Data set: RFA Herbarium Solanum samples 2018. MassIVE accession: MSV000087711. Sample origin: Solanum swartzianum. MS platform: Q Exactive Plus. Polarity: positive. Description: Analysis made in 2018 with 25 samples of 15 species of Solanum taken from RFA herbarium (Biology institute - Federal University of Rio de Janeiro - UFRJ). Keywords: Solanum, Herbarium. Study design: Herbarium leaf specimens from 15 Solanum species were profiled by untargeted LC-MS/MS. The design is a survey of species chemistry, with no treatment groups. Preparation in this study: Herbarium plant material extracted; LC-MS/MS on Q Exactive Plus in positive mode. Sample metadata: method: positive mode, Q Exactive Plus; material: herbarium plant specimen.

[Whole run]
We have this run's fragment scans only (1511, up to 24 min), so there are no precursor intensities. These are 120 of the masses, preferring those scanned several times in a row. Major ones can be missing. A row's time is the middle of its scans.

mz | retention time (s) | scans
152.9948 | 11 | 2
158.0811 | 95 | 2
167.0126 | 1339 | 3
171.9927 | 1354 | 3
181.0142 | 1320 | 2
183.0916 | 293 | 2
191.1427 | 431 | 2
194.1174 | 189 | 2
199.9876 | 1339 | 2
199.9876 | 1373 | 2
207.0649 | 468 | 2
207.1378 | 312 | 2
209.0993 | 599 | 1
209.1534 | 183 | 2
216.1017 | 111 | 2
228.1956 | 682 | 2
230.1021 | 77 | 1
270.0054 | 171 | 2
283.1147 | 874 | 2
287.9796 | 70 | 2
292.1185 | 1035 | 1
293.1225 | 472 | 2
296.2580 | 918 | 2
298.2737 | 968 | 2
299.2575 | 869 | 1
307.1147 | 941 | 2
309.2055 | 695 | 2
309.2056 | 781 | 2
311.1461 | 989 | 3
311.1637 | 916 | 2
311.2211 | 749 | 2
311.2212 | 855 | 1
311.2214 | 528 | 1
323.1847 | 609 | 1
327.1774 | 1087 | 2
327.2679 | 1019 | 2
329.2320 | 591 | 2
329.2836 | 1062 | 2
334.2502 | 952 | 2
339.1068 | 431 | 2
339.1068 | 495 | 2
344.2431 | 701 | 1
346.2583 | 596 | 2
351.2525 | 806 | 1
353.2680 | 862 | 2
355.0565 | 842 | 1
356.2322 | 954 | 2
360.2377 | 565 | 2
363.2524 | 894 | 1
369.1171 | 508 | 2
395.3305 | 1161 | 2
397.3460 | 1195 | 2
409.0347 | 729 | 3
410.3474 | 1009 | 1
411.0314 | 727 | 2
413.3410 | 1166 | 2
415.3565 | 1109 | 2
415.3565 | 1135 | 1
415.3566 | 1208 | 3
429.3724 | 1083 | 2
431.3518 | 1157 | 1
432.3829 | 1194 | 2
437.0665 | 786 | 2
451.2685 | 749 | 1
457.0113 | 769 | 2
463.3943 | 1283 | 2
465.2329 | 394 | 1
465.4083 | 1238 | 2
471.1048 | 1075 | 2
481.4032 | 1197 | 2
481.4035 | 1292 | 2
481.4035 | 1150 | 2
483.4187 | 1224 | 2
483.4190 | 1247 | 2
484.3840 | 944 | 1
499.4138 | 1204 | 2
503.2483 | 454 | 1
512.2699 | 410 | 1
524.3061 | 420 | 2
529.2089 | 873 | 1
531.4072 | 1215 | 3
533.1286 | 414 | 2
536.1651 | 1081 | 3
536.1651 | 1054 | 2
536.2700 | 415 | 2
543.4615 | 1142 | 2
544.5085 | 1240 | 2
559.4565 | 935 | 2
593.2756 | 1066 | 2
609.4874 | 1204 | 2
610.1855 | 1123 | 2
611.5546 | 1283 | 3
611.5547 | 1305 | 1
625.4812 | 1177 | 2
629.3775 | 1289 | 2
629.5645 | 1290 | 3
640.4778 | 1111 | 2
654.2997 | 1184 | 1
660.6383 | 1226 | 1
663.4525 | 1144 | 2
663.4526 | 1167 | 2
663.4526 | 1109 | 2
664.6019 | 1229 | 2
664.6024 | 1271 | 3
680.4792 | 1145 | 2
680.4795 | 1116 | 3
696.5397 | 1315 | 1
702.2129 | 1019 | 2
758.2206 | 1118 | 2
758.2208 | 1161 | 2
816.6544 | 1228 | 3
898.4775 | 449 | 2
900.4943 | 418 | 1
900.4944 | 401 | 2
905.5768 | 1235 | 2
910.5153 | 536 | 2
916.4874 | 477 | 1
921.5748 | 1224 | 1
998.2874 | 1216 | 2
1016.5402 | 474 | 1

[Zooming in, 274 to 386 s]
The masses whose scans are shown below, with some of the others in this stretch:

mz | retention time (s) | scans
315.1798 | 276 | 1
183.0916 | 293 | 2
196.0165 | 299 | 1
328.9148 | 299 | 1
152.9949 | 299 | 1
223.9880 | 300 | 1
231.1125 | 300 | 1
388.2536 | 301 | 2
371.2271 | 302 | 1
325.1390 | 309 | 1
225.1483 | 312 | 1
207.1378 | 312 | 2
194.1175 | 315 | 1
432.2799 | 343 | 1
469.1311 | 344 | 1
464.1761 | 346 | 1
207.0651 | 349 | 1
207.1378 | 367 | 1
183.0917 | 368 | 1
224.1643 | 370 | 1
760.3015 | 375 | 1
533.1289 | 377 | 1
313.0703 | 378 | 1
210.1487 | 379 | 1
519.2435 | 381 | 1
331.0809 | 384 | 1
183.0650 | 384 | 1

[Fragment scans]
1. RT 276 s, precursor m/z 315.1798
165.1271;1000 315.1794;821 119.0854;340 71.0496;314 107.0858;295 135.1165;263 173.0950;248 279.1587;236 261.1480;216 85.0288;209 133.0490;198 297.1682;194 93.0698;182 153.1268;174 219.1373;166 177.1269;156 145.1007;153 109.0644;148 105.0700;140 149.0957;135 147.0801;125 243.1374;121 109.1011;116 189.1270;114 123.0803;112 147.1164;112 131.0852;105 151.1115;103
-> Ion formula C16H27O6+; adduct and structure open.
Peak formulas, by exact mass: 71.0496 = C4H7O+; 85.0288 = C4H5O2+; 93.0698 = C7H9+; 105.0700 = C8H9+; 107.0858 = C8H11+; 109.0644 = C7H9O+; 109.1011 = C8H13+; 119.0854 = C9H11+; 123.0803 = C8H11O+; 131.0852 = C10H11+; 133.0490 = C5H9O4+; 135.1165 = C10H15+; 145.1007 = C11H13+; 147.0801 = C10H11O+; 147.1164 = C11H15+; 149.0957 = C10H13O+; 151.1115 = C10H15O+; 153.1268 = C10H17O+; 165.1271 = C11H17O+; 173.0950 = C12H13O+; 177.1269 = C12H17O+; 189.1270 = C13H17O+; 219.1373 = C14H19O2+; 243.1374 = C16H19O2+; 261.1480 = C16H21O3+ (3 H2O lost); 279.1587 = C16H23O4+ (2 H2O lost); 315.1794 = C16H27O6+ (precursor)

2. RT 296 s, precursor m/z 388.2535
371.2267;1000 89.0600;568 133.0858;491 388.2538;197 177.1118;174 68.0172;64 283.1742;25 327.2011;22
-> Octaethylene glycol, OCCOCCOCCOCCOCCOCCOCCOCCO; C16H34O9, [M+NH4]+. No standard was run. Class: Organooxygen compounds.
Structure candidates for C16H34O9 [M+NH4]+, most likely first: 0.92 Octaethylene glycol, OCCOCCOCCOCCOCCOCCOCCOCCO; 0.08 other
Peak formulas, by exact mass: 89.0600 = C4H9O2+; 133.0858 = C6H13O3+; 177.1118 = C8H17O4+; 371.2267 = C16H35O9+ (NH3 lost); 388.2538 = C16H38NO9+ (precursor)

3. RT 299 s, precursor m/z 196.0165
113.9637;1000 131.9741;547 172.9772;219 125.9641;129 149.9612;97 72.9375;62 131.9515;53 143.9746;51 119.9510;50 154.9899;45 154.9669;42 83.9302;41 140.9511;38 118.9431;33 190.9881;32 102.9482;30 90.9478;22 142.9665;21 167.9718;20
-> Likely inorganic or metal-containing ion.

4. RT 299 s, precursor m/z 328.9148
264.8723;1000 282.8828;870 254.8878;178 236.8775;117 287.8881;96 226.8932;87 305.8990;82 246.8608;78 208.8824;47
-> Likely inorganic or metal-containing ion.

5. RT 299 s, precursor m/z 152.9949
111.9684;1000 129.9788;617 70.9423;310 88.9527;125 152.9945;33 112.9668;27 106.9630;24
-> Likely inorganic or metal-containing ion.

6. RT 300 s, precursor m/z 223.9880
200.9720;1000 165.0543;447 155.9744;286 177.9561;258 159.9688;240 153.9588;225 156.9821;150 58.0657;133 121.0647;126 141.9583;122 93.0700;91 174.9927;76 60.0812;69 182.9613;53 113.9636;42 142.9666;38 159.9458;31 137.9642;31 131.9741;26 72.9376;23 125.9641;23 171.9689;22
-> No confident formula. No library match.

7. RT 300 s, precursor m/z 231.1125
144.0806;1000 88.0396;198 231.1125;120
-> Likely formula C13H14N2O2 ([M+H]+, ion C13H15N2O2+).
Peak formulas, by exact mass: 88.0396 = C3H6NO2+; 144.0806 = C10H10N+ (C3H5NO2 lost); 231.1125 = C13H15N2O2+ (precursor)

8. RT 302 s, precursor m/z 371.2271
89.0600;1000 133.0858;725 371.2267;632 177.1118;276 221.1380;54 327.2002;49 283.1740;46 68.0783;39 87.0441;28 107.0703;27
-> Octaethylene glycol, OCCOCCOCCOCCOCCOCCOCCOCCO; C16H34O9, [M+H]+. No standard was run.
Structure candidates for C16H34O9 [M+H]+, most likely first: 0.92 Octaethylene glycol, OCCOCCOCCOCCOCCOCCOCCOCCO; 0.08 other
Peak formulas, by exact mass: 89.0600 = C4H9O2+; 133.0858 = C6H13O3+; 177.1118 = C8H17O4+; 221.1380 = C10H21O5+; 283.1740 = C12H27O7+ (C4H8O2 lost); 327.2002 = C14H31O8+ (C2H4O lost); 371.2267 = C16H35O9+ (precursor)

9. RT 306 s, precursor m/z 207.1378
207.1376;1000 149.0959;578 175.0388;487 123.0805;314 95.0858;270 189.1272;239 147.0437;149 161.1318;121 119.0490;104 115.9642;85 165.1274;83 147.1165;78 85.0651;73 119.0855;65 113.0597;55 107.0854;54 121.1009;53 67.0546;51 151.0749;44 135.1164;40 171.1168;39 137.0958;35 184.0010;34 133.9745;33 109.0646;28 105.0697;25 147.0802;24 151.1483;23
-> Ion formula C13H19O2+; adduct and structure open.
Peak formulas, by exact mass: 67.0546 = C5H7+; 85.0651 = C5H9O+; 95.0858 = C7H11+; 105.0697 = C8H9+; 107.0854 = C8H11+; 109.0646 = C7H9O+ (C6H10O lost); 113.0597 = C6H9O2+ (C7H10 lost); 119.0490 = C8H7O+ (C5H12O lost); 119.0855 = C9H11+ (C4H8O2 lost); 121.1009 = C9H13+ (C4H6O2 lost); 123.0805 = C8H11O+ (C5H8O lost); 135.1164 = C10H15+ (C3H4O2 lost); 137.0958 = C9H13O+ (C4H6O lost); 147.0802 = C10H11O+ (C3H8O lost); 147.1165 = C11H15+ (C2H4O2 lost); 149.0959 = C10H13O+ (C3H6O lost); 151.0749 = C9H11O2+ (C4H8 lost); 161.1318 = C12H17+ (CH2O2 lost); 165.1274 = C11H17O+ (C2H2O lost); 171.1168 = C13H15+ (2 H2O lost); 189.1272 = C13H17O+ (H2O lost); 207.1376 = C13H19O2+ (precursor)

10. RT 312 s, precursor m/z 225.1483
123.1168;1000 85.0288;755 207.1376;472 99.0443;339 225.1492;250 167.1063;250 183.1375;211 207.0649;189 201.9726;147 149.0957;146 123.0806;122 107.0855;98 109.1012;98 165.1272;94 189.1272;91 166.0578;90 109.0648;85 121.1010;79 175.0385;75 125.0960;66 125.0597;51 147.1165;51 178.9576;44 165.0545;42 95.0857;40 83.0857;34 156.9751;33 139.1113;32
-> Ion formula C13H21O3+; adduct and structure open.
Peak formulas, by exact mass: 85.0288 = C4H5O2+; 95.0857 = C7H11+; 99.0443 = C5H7O2+; 107.0855 = C8H11+; 109.0648 = C7H9O+; 109.1012 = C8H13+; 121.1010 = C9H13+; 123.0806 = C8H11O+; 123.1168 = C9H15+; 125.0597 = C7H9O2+; 125.0960 = C8H13O+; 147.1165 = C11H15+ (C2H6O3 lost); 149.0957 = C10H13O+ (C3H8O2 lost); 165.1272 = C11H17O+ (C2H4O2 lost); 167.1063 = C10H15O2+ (C3H6O lost); 183.1375 = C11H19O2+ (C2H2O lost); 189.1272 = C13H17O+ (2 H2O lost); 207.1376 = C13H19O2+ (H2O lost); 225.1492 = C13H21O3+ (precursor)

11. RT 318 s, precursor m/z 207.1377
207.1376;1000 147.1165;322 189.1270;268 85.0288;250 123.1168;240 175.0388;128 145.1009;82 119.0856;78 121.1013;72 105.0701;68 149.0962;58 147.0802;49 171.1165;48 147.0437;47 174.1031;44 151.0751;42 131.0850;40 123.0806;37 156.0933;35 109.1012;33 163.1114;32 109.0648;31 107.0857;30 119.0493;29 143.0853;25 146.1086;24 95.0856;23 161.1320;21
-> Ion formula C13H19O2+; adduct and structure open.
Peak formulas, by exact mass: 85.0288 = C4H5O2+; 95.0856 = C7H11+; 105.0701 = C8H9+; 107.0857 = C8H11+; 109.0648 = C7H9O+ (C6H10O lost); 109.1012 = C8H13+ (C5H6O2 lost); 119.0493 = C8H7O+ (C5H12O lost); 119.0856 = C9H11+ (C4H8O2 lost); 121.1013 = C9H13+ (C4H6O2 lost); 123.0806 = C8H11O+ (C5H8O lost); 123.1168 = C9H15+ (C4H4O2 lost); 131.0850 = C10H11+ (C3H8O2 lost); 143.0853 = C11H11+; 145.1009 = C11H13+ (C2H6O2 lost); 147.0802 = C10H11O+ (C3H8O lost); 147.1165 = C11H15+ (C2H4O2 lost); 149.0962 = C10H13O+ (C3H6O lost); 151.0751 = C9H11O2+ (C4H8 lost); 156.0933 = C12H12+•; 161.1320 = C12H17+ (CH2O2 lost); 163.1114 = C11H15O+ (C2H4O lost); 171.1165 = C13H15+ (2 H2O lost); 174.1031 = C12H14O+•; 189.1270 = C13H17O+ (H2O lost); 207.1376 = C13H19O2+ (precursor)

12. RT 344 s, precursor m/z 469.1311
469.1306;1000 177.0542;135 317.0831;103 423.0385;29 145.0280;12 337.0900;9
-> Likely formula C19H26O12 ([M+Na]+, ion C19H26NaO12+). Class: Organooxygen compounds.
Structure candidates for C19H26O12 [M+Na]+, most likely first: 0.06 COC(=O)c1ccc(OC2OC(CO)C(O)C(O)C2OC2OCC(O)(CO)C2O)cc1; 0.05 Gaultherin, COC(=O)c1ccccc1OC1OC(COC2OCC(O)C(O)C2O)C(O)C(O)C1O; 0.89 other
Peak formulas, by exact mass: 145.0280 = C9H5O2+; 177.0542 = C10H9O3+; 317.0831 = C11H18NaO9+; 337.0900 = C14H18NaO8+; 469.1306 = C19H26NaO12+ (precursor)

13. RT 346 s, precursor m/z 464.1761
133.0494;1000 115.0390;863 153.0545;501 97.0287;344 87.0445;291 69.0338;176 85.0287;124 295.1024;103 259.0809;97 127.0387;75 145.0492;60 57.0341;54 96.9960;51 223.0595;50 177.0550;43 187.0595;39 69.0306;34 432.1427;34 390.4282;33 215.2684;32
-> Elutes with scan 12, and the two masses fit one molecule, C19H26O12, as [M+Na]+ there and [M+NH4]+ here. Level 3: C19H26O12 | [M+NH4]+ | Gaultherin or isomer | COC(=O)c1ccccc1OC1OC(COC2OCC(O)C(O)C2O)C(O)C(O)C1O.
Peak formulas, by exact mass: 57.0341 = C3H5O+; 69.0338 = C4H5O+; 85.0287 = C4H5O2+; 87.0445 = C4H7O2+; 97.0287 = C5H5O2+; 115.0390 = C5H7O3+; 127.0387 = C6H7O3+; 133.0494 = C5H9O4+; 145.0492 = C6H9O4+; 153.0545 = C8H9O3+; 223.0595 = C11H11O5+; 259.0809 = C11H15O7+; 295.1024 = C11H19O9+

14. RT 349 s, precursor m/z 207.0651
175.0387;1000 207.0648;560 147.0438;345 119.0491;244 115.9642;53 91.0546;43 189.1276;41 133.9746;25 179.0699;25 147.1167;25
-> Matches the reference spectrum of Sinapic acid. Formula C11H12O5, ion [M+H-H2O]+, structure COc1cc(C=CC(=O)O)cc(OC)c1O.
Peak formulas, by exact mass: 91.0546 = C7H7+ benzyl/tropylium; 119.0491 = C8H7O+ (C3H4O3 lost); 147.0438 = C9H7O2+ coumaroyl acylium; 175.0387 = C10H7O3+ (CH4O lost); 179.0699 = C10H11O3+ (CO lost); 207.0648 = C11H11O4+ (precursor)

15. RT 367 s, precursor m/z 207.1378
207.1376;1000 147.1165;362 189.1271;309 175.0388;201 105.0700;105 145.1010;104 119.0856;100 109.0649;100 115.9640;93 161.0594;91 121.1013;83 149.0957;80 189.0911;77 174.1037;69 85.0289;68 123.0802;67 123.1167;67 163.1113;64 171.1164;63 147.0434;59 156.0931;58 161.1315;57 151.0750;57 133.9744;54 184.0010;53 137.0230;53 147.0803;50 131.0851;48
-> Likely formula C13H18O2 ([M+H]+, ion C13H19O2+). This scan alone may not settle the call.
Structure candidates for C13H18O2 [M+H]+, most likely first: 0.04 CC1=CCC2(O1)C(C)=CC(=O)CC2(C)C; 0.04 4-Oxo-b-ionone, CC(=O)C=CC1=C(C)C(=O)CCC1(C)C; 0.04 3,5,5-trimethyl-4-[(E)-3-oxobut-1-enyl]cyclohex-2-en-1-one, CC(=O)C=CC1C(C)=CC(=O)CC1(C)C; 0.03 C=C1C=CCC(C)(C)C1(O)C=CC(C)=O; 0.85 other
Peak formulas, by exact mass: 85.0289 = C4H5O2+; 105.0700 = C8H9+; 109.0649 = C7H9O+ (C6H10O lost); 119.0856 = C9H11+ (C4H8O2 lost); 121.1013 = C9H13+ (C4H6O2 lost); 123.0802 = C8H11O+ (C5H8O lost); 123.1167 = C9H15+ (C4H4O2 lost); 131.0851 = C10H11+ (C3H8O2 lost); 145.1010 = C11H13+ (C2H6O2 lost); 147.0803 = C10H11O+ (C3H8O lost); 147.1165 = C11H15+ (C2H4O2 lost); 149.0957 = C10H13O+ (C3H6O lost); 151.0750 = C9H11O2+ (C4H8 lost); 156.0931 = C12H12+•; 161.1315 = C12H17+ (CH2O2 lost); 163.1113 = C11H15O+ (C2H4O lost); 171.1164 = C13H15+ (2 H2O lost); 174.1037 = C12H14O+•; 189.1271 = C13H17O+ (H2O lost); 207.1376 = C13H19O2+ (precursor)

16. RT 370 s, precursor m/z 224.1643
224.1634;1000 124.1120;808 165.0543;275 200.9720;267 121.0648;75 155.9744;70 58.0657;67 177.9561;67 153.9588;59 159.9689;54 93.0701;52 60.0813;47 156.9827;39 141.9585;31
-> Ion formula C13H22NO2+; adduct and structure open.
Peak formulas, by exact mass: 58.0657 = C3H8N+; 60.0813 = C3H10N+; 93.0701 = C7H9+; 121.0648 = C8H9O+; 124.1120 = C8H14N+; 224.1634 = C13H22NO2+ (precursor)

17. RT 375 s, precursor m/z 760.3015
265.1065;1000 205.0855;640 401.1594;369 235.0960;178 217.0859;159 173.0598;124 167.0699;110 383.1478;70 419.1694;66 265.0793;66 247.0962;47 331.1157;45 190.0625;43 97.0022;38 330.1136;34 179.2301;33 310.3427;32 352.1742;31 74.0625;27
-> [M+NH4]+, C34H46O18, c1c(C2OCC3C(c4cc(OC)c(OC5OC(CO)C(O)C(O)C5O)c(OC)c4)OCC23)cc(OC)c(OC2OC(CO)C(O)C(O)C2O)c1OC, Eleutheroside E [level 2] Isomers are not excluded. (Lignan glycosides).
Peak formulas, by exact mass: 167.0699 = C9H11O3+; 173.0598 = C11H9O2+; 205.0855 = C12H13O3+; 217.0859 = C13H13O3+; 235.0960 = C13H15O4+; 247.0962 = C14H15O4+; 265.1065 = C14H17O5+; 383.1478 = C22H23O6+; 401.1594 = C22H25O7+

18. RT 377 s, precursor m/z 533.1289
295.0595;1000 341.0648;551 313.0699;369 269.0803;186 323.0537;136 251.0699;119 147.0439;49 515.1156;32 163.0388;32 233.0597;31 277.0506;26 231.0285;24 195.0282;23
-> Likely formula C25H24O13 ([M+H]+, ion C25H25O13+).
Peak formulas, by exact mass: 147.0439 = C9H7O2+; 251.0699 = C16H11O3+; 269.0803 = C16H13O4+; 295.0595 = C17H11O5+; 313.0699 = C17H13O6+; 323.0537 = C18H11O6+; 341.0648 = C18H13O7+

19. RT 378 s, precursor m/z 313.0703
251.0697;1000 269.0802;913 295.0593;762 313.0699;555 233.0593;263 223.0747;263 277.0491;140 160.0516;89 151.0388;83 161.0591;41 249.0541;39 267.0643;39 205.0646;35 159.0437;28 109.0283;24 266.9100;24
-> Ion formula C17H13O6+; adduct and structure open.
Peak formulas, by exact mass: 151.0388 = C8H7O3+; 161.0591 = C10H9O2+; 223.0747 = C15H11O2+ (C2H2O4 lost); 233.0593 = C16H9O2+ (CH4O4 lost); 251.0697 = C16H11O3+ (CH2O3 lost); 269.0802 = C16H13O4+ (CO2 lost); 277.0491 = C17H9O4+ (2 H2O lost); 295.0593 = C17H11O5+ (H2O lost); 313.0699 = C17H13O6+ (precursor)

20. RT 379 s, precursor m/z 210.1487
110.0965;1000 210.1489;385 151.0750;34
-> Likely formula C12H19NO2 ([M+H]+, ion C12H20NO2+).
Peak formulas, by exact mass: 110.0965 = C7H12N+; 210.1489 = C12H20NO2+ (precursor)

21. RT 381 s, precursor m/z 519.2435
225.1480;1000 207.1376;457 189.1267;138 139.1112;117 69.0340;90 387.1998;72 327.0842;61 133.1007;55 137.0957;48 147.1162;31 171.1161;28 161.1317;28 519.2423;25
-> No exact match. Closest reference: Eriojaposide A, CC1=CC(=O)CC(C)(C)C1C=CC(C)OC1OC(COC2OCC(O)C(O)C2O)C(O)C(O)C1O ([M+H]+ 503.2487), shifted by +15.9949 (+O). That gives C24H38O12 ([M+H]+). Treat the relationship as a lead only.
Peak formulas, by exact mass: 69.0340 = C4H5O+; 133.1007 = C10H13+; 137.0957 = C9H13O+; 147.1162 = C11H15+; 189.1267 = C13H17O+; 207.1376 = C13H19O2+; 225.1480 = C13H21O3+; 387.1998 = C19H31O8+; 519.2423 = C24H39O12+ (precursor)

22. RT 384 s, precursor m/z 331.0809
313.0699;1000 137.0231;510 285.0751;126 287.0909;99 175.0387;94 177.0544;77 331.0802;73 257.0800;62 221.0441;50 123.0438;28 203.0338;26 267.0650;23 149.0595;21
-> Ion formula C17H15O7+; adduct and structure open.
Peak formulas, by exact mass: 137.0231 = C7H5O3+; 175.0387 = C10H7O3+; 177.0544 = C10H9O3+; 221.0441 = C11H9O5+; 257.0800 = C15H13O4+ (C2H2O3 lost); 285.0751 = C16H13O5+ (CH2O2 lost); 287.0909 = C16H15O5+ (CO2 lost); 313.0699 = C17H13O6+ (H2O lost); 331.0802 = C17H15O7+ (precursor)

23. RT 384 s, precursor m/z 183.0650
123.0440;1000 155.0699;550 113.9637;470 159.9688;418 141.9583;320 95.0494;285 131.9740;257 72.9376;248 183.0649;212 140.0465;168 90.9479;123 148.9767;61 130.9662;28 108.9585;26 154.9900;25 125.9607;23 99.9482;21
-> Likely formula C9H10O4 ([M+H]+, ion C9H11O4+).
Structure candidates for C9H10O4 [M+H]+, most likely first: 0.38 Syringaldehyde, COc1cc(C=O)cc(OC)c1O; 0.62 other
Peak formulas, by exact mass: 95.0494 = C6H7O+ (C3H4O3 lost); 123.0440 = C7H7O2+ (C2H4O2 lost); 140.0465 = C7H8O3+•; 155.0699 = C8H11O3+ (CO lost); 183.0649 = C9H11O4+ (precursor)

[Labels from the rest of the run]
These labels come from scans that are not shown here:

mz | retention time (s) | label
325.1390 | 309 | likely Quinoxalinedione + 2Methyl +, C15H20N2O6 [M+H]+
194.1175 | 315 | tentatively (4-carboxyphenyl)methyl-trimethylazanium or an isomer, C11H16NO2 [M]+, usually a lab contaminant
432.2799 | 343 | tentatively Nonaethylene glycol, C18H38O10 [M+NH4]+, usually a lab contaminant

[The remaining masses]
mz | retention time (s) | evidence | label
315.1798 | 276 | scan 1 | C16H27O6+
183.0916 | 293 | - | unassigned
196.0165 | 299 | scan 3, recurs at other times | probably an inorganic or metal-containing ion (perhaps background, or a peak's tail)
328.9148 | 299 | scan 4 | probably an inorganic or metal-containing ion
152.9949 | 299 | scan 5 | probably an inorganic or metal-containing ion
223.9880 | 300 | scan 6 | unassigned
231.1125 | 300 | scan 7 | probably C13H14N2O2 [M+H]+
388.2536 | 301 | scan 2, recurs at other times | Octaethylene glycol, C16H34O9 [M+NH4]+, usually a lab contaminant (perhaps background, or a peak's tail)
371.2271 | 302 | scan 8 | Octaethylene glycol, C16H34O9 [M+H]+, usually a lab contaminant
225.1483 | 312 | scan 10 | C13H21O3+
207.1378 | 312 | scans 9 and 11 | C13H19O2+
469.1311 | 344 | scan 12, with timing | probably [M+Na]+ of the molecule that gives 464.1761 (tentatively Gaultherin or an isomer)
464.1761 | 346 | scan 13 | tentatively Gaultherin or an isomer, C19H26O12 [M+NH4]+
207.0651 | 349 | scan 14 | putatively Sinapic acid, C11H12O5 [M+H-H2O]+
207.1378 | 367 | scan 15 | probably C13H18O2 [M+H]+
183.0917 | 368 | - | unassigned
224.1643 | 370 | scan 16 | C13H22NO2+
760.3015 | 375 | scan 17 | putatively Eleutheroside E or an isomer, C34H46O18 [M+NH4]+
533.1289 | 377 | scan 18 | probably C25H24O13 [M+H]+
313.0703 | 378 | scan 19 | C17H13O6+
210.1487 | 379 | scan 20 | probably C12H19NO2 [M+H]+
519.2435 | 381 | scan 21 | probably C24H38O12 [M+H]+
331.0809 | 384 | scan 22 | C17H15O7+
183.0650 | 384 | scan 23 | probably C9H10O4 [M+H]+

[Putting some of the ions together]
- At 346 s, 2 masses probably come from one molecule, tentatively Gaultherin or an isomer (C19H26O12): 464.1761 [M+NH4]+ and 469.1311 [M+Na]+.